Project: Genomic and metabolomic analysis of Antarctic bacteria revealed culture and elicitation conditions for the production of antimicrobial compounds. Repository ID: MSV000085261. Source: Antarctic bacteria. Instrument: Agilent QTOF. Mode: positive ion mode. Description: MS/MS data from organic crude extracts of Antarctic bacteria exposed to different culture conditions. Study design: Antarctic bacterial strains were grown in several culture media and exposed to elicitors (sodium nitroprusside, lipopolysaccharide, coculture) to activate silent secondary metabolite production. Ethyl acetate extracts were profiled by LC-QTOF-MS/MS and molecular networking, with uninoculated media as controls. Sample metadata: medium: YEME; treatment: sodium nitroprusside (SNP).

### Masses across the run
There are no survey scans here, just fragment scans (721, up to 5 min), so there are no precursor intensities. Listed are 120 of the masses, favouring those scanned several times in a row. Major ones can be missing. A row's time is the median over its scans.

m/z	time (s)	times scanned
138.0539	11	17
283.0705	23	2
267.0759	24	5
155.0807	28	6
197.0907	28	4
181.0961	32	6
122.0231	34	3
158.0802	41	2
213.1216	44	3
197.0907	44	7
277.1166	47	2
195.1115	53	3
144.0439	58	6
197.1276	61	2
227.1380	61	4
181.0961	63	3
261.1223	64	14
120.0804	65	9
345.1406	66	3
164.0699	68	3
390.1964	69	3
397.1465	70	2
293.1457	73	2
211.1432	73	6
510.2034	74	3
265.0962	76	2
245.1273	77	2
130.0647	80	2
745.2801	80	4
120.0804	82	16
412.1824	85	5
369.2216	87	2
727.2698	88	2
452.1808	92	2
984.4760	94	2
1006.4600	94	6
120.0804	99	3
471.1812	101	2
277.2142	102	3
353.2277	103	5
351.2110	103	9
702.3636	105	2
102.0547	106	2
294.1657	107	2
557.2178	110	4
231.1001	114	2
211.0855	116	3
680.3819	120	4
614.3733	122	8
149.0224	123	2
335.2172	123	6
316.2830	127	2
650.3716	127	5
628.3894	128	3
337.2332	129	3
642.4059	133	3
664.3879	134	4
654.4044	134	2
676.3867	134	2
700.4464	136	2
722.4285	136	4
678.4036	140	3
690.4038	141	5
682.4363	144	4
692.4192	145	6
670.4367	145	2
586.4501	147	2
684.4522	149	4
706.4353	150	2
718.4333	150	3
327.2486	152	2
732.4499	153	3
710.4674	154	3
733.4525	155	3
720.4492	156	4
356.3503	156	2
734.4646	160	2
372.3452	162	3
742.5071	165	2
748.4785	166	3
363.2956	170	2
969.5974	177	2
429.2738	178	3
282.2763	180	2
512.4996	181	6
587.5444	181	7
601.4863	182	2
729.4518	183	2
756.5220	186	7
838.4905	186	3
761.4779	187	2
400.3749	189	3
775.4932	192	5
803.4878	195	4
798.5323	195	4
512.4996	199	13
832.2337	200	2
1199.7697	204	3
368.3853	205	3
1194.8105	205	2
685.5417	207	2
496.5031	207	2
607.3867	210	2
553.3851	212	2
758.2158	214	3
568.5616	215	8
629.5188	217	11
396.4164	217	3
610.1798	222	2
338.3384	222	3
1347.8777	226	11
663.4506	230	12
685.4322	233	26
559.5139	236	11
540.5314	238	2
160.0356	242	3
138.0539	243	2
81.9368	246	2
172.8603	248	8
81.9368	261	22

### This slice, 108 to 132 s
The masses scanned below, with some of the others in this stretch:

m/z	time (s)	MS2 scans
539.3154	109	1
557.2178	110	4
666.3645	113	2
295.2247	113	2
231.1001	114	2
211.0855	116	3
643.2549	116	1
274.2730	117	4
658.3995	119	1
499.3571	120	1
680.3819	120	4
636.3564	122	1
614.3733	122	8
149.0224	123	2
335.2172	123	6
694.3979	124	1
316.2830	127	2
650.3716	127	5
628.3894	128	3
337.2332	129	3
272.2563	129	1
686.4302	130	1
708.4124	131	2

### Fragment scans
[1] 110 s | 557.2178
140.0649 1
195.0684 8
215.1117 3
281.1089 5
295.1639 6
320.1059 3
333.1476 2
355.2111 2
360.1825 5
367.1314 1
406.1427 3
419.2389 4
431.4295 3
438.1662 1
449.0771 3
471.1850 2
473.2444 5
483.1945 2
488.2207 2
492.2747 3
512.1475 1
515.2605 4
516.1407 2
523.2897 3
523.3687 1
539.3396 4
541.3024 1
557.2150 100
Composition C24H38NaO13+; not identified further. This scan alone may not settle the call.

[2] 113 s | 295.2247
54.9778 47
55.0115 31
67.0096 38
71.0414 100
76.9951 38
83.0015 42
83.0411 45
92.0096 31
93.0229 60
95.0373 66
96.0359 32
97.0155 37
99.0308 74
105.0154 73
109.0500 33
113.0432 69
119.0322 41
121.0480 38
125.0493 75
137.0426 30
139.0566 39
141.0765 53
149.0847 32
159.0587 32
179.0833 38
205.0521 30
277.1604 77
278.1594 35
Composition C18H31O3+; not identified further. This scan alone may not settle the call. Much of the strong signal is not assigned to this ion.

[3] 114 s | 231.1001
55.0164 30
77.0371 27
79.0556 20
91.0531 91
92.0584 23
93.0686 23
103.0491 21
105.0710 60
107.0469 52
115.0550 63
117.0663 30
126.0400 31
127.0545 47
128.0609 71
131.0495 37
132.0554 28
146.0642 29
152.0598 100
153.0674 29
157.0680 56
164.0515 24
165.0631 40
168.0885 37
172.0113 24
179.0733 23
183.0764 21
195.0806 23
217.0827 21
Composition C14H15O3+; not identified further. Much of the strong signal is not assigned to this ion.

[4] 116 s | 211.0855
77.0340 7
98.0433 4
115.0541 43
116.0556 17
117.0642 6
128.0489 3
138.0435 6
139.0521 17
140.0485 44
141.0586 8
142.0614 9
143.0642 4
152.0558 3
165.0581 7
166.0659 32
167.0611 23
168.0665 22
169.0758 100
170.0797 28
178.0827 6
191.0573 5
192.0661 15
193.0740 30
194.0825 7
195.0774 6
Ion C13H11N2O+, likely [M+H]+ of C13H10N2O; structure open. Estimated probability 0.87.
Peak assignments: 193.0740 = C13H9N2+ (H2O lost) | 169.0758 = C11H9N2+ (C2H2O lost) | 167.0611 = C11H7N2+ (C2H4O lost) | 166.0659 = C12H8N+ (CH3NO lost) | 140.0485 = C10H6N+ (C3H5NO lost) | 139.0521 = C11H7+ (C2H4N2O lost) | 115.0541 = C9H7+ (C4H4N2O lost)

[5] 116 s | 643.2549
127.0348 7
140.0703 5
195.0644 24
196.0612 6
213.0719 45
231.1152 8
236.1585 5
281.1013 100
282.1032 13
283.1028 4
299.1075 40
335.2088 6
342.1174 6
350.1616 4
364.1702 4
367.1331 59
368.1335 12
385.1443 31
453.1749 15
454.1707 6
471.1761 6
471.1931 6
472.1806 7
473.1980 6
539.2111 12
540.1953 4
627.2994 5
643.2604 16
Likely CC(O)CC(=O)OC(C)CC(=O)OC(C)CC(=O)OC(C)CC(=O)OC(C)CC(=O)OC(C)CC(=O)OC(C)CC(=O)O (C28H44O15, [M+Na]+). Estimated probability 0.78. Class: Carboxylic acids and derivatives.
Structure candidates for C28H44O15 [M+Na]+, most likely first: CC(O)CC(=O)OC(C)CC(=O)OC(C)CC(=O)OC(C)CC(=O)OC(C)CC(=O)OC(C)CC(=O)OC(C)CC(=O)O 0.78 | other 0.22
Peak assignments: 643.2604 = C28H44NaO15+ (precursor) | 367.1331 = C16H24NaO8+ | 283.1028 = C10H19O9+ | 213.0719 = C8H14NaO5+ | 195.0644 = C10H11O4+ | 127.0348 = C4H8NaO3+

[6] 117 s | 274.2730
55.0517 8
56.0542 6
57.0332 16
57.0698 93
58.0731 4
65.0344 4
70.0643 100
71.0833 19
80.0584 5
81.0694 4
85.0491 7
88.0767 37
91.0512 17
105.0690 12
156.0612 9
Composition C16H36NO2+; not identified further. Estimated probability 0.99.
Structure candidates, most likely first: Lauryldiethanolamine, CCCCCCCCCCCCN(CCO)CCO as [M+H]+ 0.32 | 2-[2-ethyldecyl(2-hydroxyethyl)amino]ethanol, CCCCCCCCC(CC)CN(CCO)CCO as [M+H]+ 0.05 | Palmitic acid, CCCCCCCCCCCCCCCC(=O)O as [M+NH4]+ 0.04 | other 0.59
Peak assignments: 88.0767 = C4H10NO+ | 70.0643 = C4H8N+ | 57.0698 = C4H9+ | 57.0332 = C3H5O+

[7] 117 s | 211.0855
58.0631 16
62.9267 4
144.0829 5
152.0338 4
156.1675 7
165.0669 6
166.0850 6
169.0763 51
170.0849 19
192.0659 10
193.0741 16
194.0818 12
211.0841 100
Ion C13H11N2O+, likely [M+H]+ of C13H10N2O; structure open. Estimated probability 0.92.
Structure candidates for C13H10N2O [M+H]+, most likely first: 1-acetyl beta carboline, CC(=O)c1nccc2c1[nH]c1ccccc12 0.36 | other 0.64
Peak assignments: 211.0841 = C13H11N2O+ (precursor) | 193.0741 = C13H9N2+ (H2O lost) | 169.0763 = C11H9N2+ (C2H2O lost)

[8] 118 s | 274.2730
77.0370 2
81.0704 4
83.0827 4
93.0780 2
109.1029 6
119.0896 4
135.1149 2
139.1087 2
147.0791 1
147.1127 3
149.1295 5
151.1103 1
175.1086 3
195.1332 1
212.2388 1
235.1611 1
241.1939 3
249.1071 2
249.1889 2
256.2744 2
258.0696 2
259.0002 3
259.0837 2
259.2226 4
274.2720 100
Composition C16H36NO2+; not identified further. This scan alone may not settle the call.

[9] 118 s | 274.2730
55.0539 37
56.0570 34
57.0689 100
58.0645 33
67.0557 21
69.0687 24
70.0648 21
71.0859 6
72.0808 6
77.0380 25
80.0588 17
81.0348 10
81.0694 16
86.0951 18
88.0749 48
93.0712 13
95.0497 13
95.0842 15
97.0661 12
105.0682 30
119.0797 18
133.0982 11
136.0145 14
Composition C16H36NO2+; not identified further. Estimated probability 1.00. Class: Fatty Acyls.
Peak assignments: 97.0661 = C6H9O+ | 95.0842 = C7H11+ | 93.0712 = C7H9+ | 81.0694 = C6H9+ | 71.0859 = C5H11+ | 69.0687 = C5H9+ | 57.0689 = C4H9+ | 55.0539 = C4H7+

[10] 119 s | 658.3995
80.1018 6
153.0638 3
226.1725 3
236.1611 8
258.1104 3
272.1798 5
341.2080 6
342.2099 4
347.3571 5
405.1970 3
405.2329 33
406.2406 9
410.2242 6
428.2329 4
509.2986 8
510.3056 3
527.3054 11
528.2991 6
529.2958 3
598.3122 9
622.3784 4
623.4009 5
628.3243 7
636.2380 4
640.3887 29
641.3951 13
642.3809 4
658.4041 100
Tentative composition C31H56N5O10+. Estimated probability 0.58.
Peak assignments: 658.4041 = C31H56N5O10+ (precursor) | 640.3887 = C31H54N5O9+ (H2O lost) | 622.3784 = C31H52N5O8+ (2 H2O lost) | 428.2329 = C15H34N5O9+ | 405.1970 = C16H29N4O8+ | 258.1104 = C15H16NO3+

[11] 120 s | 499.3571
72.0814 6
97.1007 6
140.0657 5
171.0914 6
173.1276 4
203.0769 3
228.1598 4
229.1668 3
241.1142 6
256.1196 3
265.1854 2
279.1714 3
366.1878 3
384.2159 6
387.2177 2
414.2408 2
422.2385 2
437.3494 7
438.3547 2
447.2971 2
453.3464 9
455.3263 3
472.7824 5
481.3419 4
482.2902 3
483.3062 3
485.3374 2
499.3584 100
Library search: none. No confident formula. Small ions: 97.1007 C7H13+, 72.0814 C4H10N+.

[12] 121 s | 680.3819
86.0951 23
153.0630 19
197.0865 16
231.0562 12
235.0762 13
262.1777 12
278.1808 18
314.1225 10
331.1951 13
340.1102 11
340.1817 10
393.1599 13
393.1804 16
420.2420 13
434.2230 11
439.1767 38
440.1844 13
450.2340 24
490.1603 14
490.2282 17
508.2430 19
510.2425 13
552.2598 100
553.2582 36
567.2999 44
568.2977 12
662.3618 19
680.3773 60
Tentative composition C31H55N5NaO10+. This scan alone may not settle the call. Estimated probability 0.71.
Peak assignments: 680.3773 = C31H55N5NaO10+ (precursor) | 552.2598 = C23H39N5NaO9+ | 490.2282 = C21H33N5NaO7+ | 440.1844 = C19H31NNaO9+ | 393.1804 = C14H30N2NaO9+ | 197.0865 = C4H13N4O5+ | 153.0630 = C5H10N2NaO2+ | 86.0951 = C5H12N+

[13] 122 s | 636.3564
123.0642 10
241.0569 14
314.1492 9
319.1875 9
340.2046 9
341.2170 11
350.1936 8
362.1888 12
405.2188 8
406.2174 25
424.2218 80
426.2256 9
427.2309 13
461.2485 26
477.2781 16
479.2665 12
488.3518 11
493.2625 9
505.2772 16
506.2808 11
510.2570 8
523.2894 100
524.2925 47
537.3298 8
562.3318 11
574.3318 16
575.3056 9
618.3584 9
Ion C29H51N5NaO9+, likely [M+Na]+ of C29H51N5O9; structure open. Another ion of the same compound would help confirm this. Estimated probability 0.74.
Peak assignments: 575.3056 = C27H44N4NaO8+ (C2H7NO lost) | 537.3298 = C27H45N4O7+ (C2H6NNaO2 lost)

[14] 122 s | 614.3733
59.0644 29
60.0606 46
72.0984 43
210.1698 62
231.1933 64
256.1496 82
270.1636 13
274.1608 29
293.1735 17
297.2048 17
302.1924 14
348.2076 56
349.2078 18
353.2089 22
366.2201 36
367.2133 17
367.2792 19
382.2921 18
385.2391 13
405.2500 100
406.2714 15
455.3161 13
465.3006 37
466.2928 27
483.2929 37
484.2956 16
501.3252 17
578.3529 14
Appears at about the same time as scan 13, and together they fit one molecule, C29H51N5O9, as [M+Na]+ there and [M+H]+ here. So this ion is probably C29H52N5O9+.
Structure candidates for C29H51N5O9 [M+H]+, most likely first: Stephensiolide B, CCCCCCCC(=O)NC1C(=O)NC(CO)C(=O)NC(CO)C(=O)NC(C(C)C)C(=O)NC(C(C)CC)C(=O)OC1C 0.11 | other 0.89
Peak assignments: 578.3529 = C29H48N5O7+ (2 H2O lost) | 501.3252 = C24H45N4O7+ | 465.3006 = C23H45O9+ | 455.3161 = C22H47O9+ | 385.2391 = C17H37O9+ | 367.2792 = C17H39N2O6+ | 367.2133 = C20H31O6+ | 366.2201 = C15H32N3O7+ | 353.2089 = C18H29N2O5+ | 274.1608 = C20H20N+ | 270.1636 = C9H24N3O6+ | 256.1496 = C8H22N3O6+ | 210.1698 = C10H20N5+

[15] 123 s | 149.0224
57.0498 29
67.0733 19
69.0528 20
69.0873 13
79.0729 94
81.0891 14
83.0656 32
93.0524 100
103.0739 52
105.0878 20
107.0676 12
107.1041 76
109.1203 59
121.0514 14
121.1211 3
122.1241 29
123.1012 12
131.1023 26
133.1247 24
Tentative composition C8H5O3+. This scan alone may not settle the call.

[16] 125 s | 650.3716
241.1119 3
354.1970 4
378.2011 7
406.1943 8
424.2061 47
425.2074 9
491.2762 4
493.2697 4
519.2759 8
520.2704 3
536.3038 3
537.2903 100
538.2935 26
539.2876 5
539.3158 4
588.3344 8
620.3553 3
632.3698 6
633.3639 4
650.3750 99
Ion C30H53N5NaO9+, likely [M+Na]+ of C30H53N5O9; structure open. Estimated probability 0.94.

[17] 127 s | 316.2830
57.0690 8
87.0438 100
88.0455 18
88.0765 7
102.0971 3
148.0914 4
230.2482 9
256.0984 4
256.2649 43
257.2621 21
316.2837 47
Tentatively 2-[dodecyl(2-hydroxyethyl)amino]ethyl acetate, CCCCCCCCCCCCN(CCO)CCOC(C)=O or a related isomer (C18H37NO3, [M+H]+). Estimated probability 0.56.
Peak assignments: 316.2837 = C18H38NO3+ (precursor) | 256.2649 = C16H34NO+ (C2H4O2 lost) | 230.2482 = C14H32NO+ (C4H6O2 lost) | 88.0765 = C4H10NO+ | 87.0438 = C4H7O2+ | 57.0690 = C4H9+

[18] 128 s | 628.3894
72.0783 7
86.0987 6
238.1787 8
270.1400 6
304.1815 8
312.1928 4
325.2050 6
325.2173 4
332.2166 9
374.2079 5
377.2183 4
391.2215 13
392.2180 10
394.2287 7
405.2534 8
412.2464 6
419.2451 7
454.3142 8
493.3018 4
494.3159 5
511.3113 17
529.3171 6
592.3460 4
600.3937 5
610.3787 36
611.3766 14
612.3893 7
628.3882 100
Elutes with scan 16, and the two masses fit one molecule, C30H53N5O9, as [M+Na]+ there and [M+H]+ here. So this ion is probably C30H54N5O9+.
Structure candidates for C30H53N5O9 [M+H]+, most likely first: Stephensiolide C, CCCCCCCCCC(=O)NC1C(=O)NC(CO)C(=O)NC(CO)C(=O)NC(C(C)C)C(=O)NC(C(C)C)C(=O)OC1C 0.38 | other 0.62
Peak assignments: 628.3882 = C30H54N5O9+ (precursor) | 610.3787 = C30H52N5O8+ (H2O lost) | 600.3937 = C29H54N5O8+ (CO lost) | 529.3171 = C25H45N4O8+ (C5H9NO lost) | 511.3113 = C25H43N4O7+ | 493.3018 = C25H41N4O6+ | 412.2464 = C20H34N3O6+ | 392.2180 = C20H30N3O5+ | 391.2215 = C21H31N2O5+ | 332.2166 = C15H30N3O5+ | 325.2173 = C22H29O2+ | 325.2050 = C12H29N4O6+ | 304.1815 = C20H22N3+ | 270.1400 = C7H20N5O6+ | 238.1787 = C14H24NO2+

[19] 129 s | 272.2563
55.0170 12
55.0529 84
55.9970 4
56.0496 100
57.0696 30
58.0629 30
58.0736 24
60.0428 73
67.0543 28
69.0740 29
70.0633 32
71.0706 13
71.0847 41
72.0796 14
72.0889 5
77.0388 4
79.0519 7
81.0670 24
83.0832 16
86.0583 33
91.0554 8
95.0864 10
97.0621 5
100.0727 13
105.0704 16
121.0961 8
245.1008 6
Composition C16H34NO2+; not identified further. Estimated probability 0.99.
Structure candidates for C16H33NO2 [M+H]+, most likely first: delmopinol, CCCC(CCC)CCCC1COCCN1CCO 0.10 | other 0.90
Peak assignments: 105.0704 = C8H9+ | 95.0864 = C7H11+ | 91.0554 = C7H7+ | 86.0583 = C4H8NO+ | 72.0796 = C4H10N+ | 71.0847 = C5H11+ | 70.0633 = C4H8N+ | 67.0543 = C5H7+ | 60.0428 = C2H6NO+ | 57.0696 = C4H9+ | 56.0496 = C3H6N+ | 55.0529 = C4H7+ | 55.0170 = C3H3O+

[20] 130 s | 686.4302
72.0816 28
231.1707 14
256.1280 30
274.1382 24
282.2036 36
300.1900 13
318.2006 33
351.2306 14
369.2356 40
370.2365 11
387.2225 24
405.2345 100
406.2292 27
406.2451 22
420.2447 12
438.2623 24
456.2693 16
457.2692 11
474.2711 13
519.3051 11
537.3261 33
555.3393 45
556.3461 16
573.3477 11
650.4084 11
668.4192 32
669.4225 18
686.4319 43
Tentative composition C33H60N5O10+. Another ion of the same compound would help confirm this. Estimated probability 0.51.
Peak assignments: 686.4319 = C33H60N5O10+ (precursor) | 668.4192 = C33H58N5O9+ (H2O lost) | 650.4084 = C33H56N5O8+ (2 H2O lost) | 519.3051 = C23H43N4O9+ | 438.2623 = C22H36N3O6+ | 351.2306 = C24H31O2+ | 318.2006 = C14H28N3O5+ | 300.1900 = C14H26N3O4+ | 274.1382 = C11H20N3O5+ | 256.1280 = C11H18N3O4+ | 231.1707 = C11H23N2O3+ | 72.0816 = C4H10N+

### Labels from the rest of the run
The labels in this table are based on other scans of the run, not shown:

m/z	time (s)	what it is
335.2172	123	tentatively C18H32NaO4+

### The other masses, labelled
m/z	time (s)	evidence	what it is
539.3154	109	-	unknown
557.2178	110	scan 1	probably C24H38NaO13+
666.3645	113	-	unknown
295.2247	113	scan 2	probably C18H31O3+ (the spectrum may be mixed)
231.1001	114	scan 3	probably C14H15O3+ (the spectrum may be mixed)
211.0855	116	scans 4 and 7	probably C13H10N2O [M+H]+
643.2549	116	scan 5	likely CC(O)CC(=O)OC(C)CC(=O)OC(C)CC(=O)OC(C)CC(=O)OC(C)CC(=O)OC(C)CC(=O)OC(C)CC(=O)O, C28H44O15 [M+Na]+, usually a lab contaminant
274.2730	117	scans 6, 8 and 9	C16H36NO2+
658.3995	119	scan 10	tentatively C31H56N5O10+
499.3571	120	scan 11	unknown
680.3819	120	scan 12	tentatively C31H55N5NaO10+
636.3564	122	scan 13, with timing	probably [M+Na]+ of the molecule that gives 614.3733 (C29H51N5O9)
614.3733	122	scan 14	probably C29H51N5O9 [M+H]+
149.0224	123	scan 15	tentatively C8H5O3+
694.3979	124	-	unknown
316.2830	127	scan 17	tentatively 2-[dodecyl(2-hydroxyethyl)amino]ethyl acetate or an isomer, C18H37NO3 [M+H]+, usually a lab contaminant
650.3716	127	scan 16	probably C30H53N5O9 [M+Na]+
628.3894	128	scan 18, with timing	probably [M+H]+ of the molecule that gives 650.3716 (C30H53N5O9)
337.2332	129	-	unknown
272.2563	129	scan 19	C16H34NO2+
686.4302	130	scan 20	tentatively C33H60N5O10+
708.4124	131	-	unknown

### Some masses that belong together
- At 122 s, 2 masses probably come from one molecule, C29H51N5O9: 614.3733 [M+H]+ and 636.3564 [M+Na]+.
- At 127 s, 2 masses probably come from one molecule, C30H53N5O9: 650.3716 [M+Na]+ and 628.3894 [M+H]+.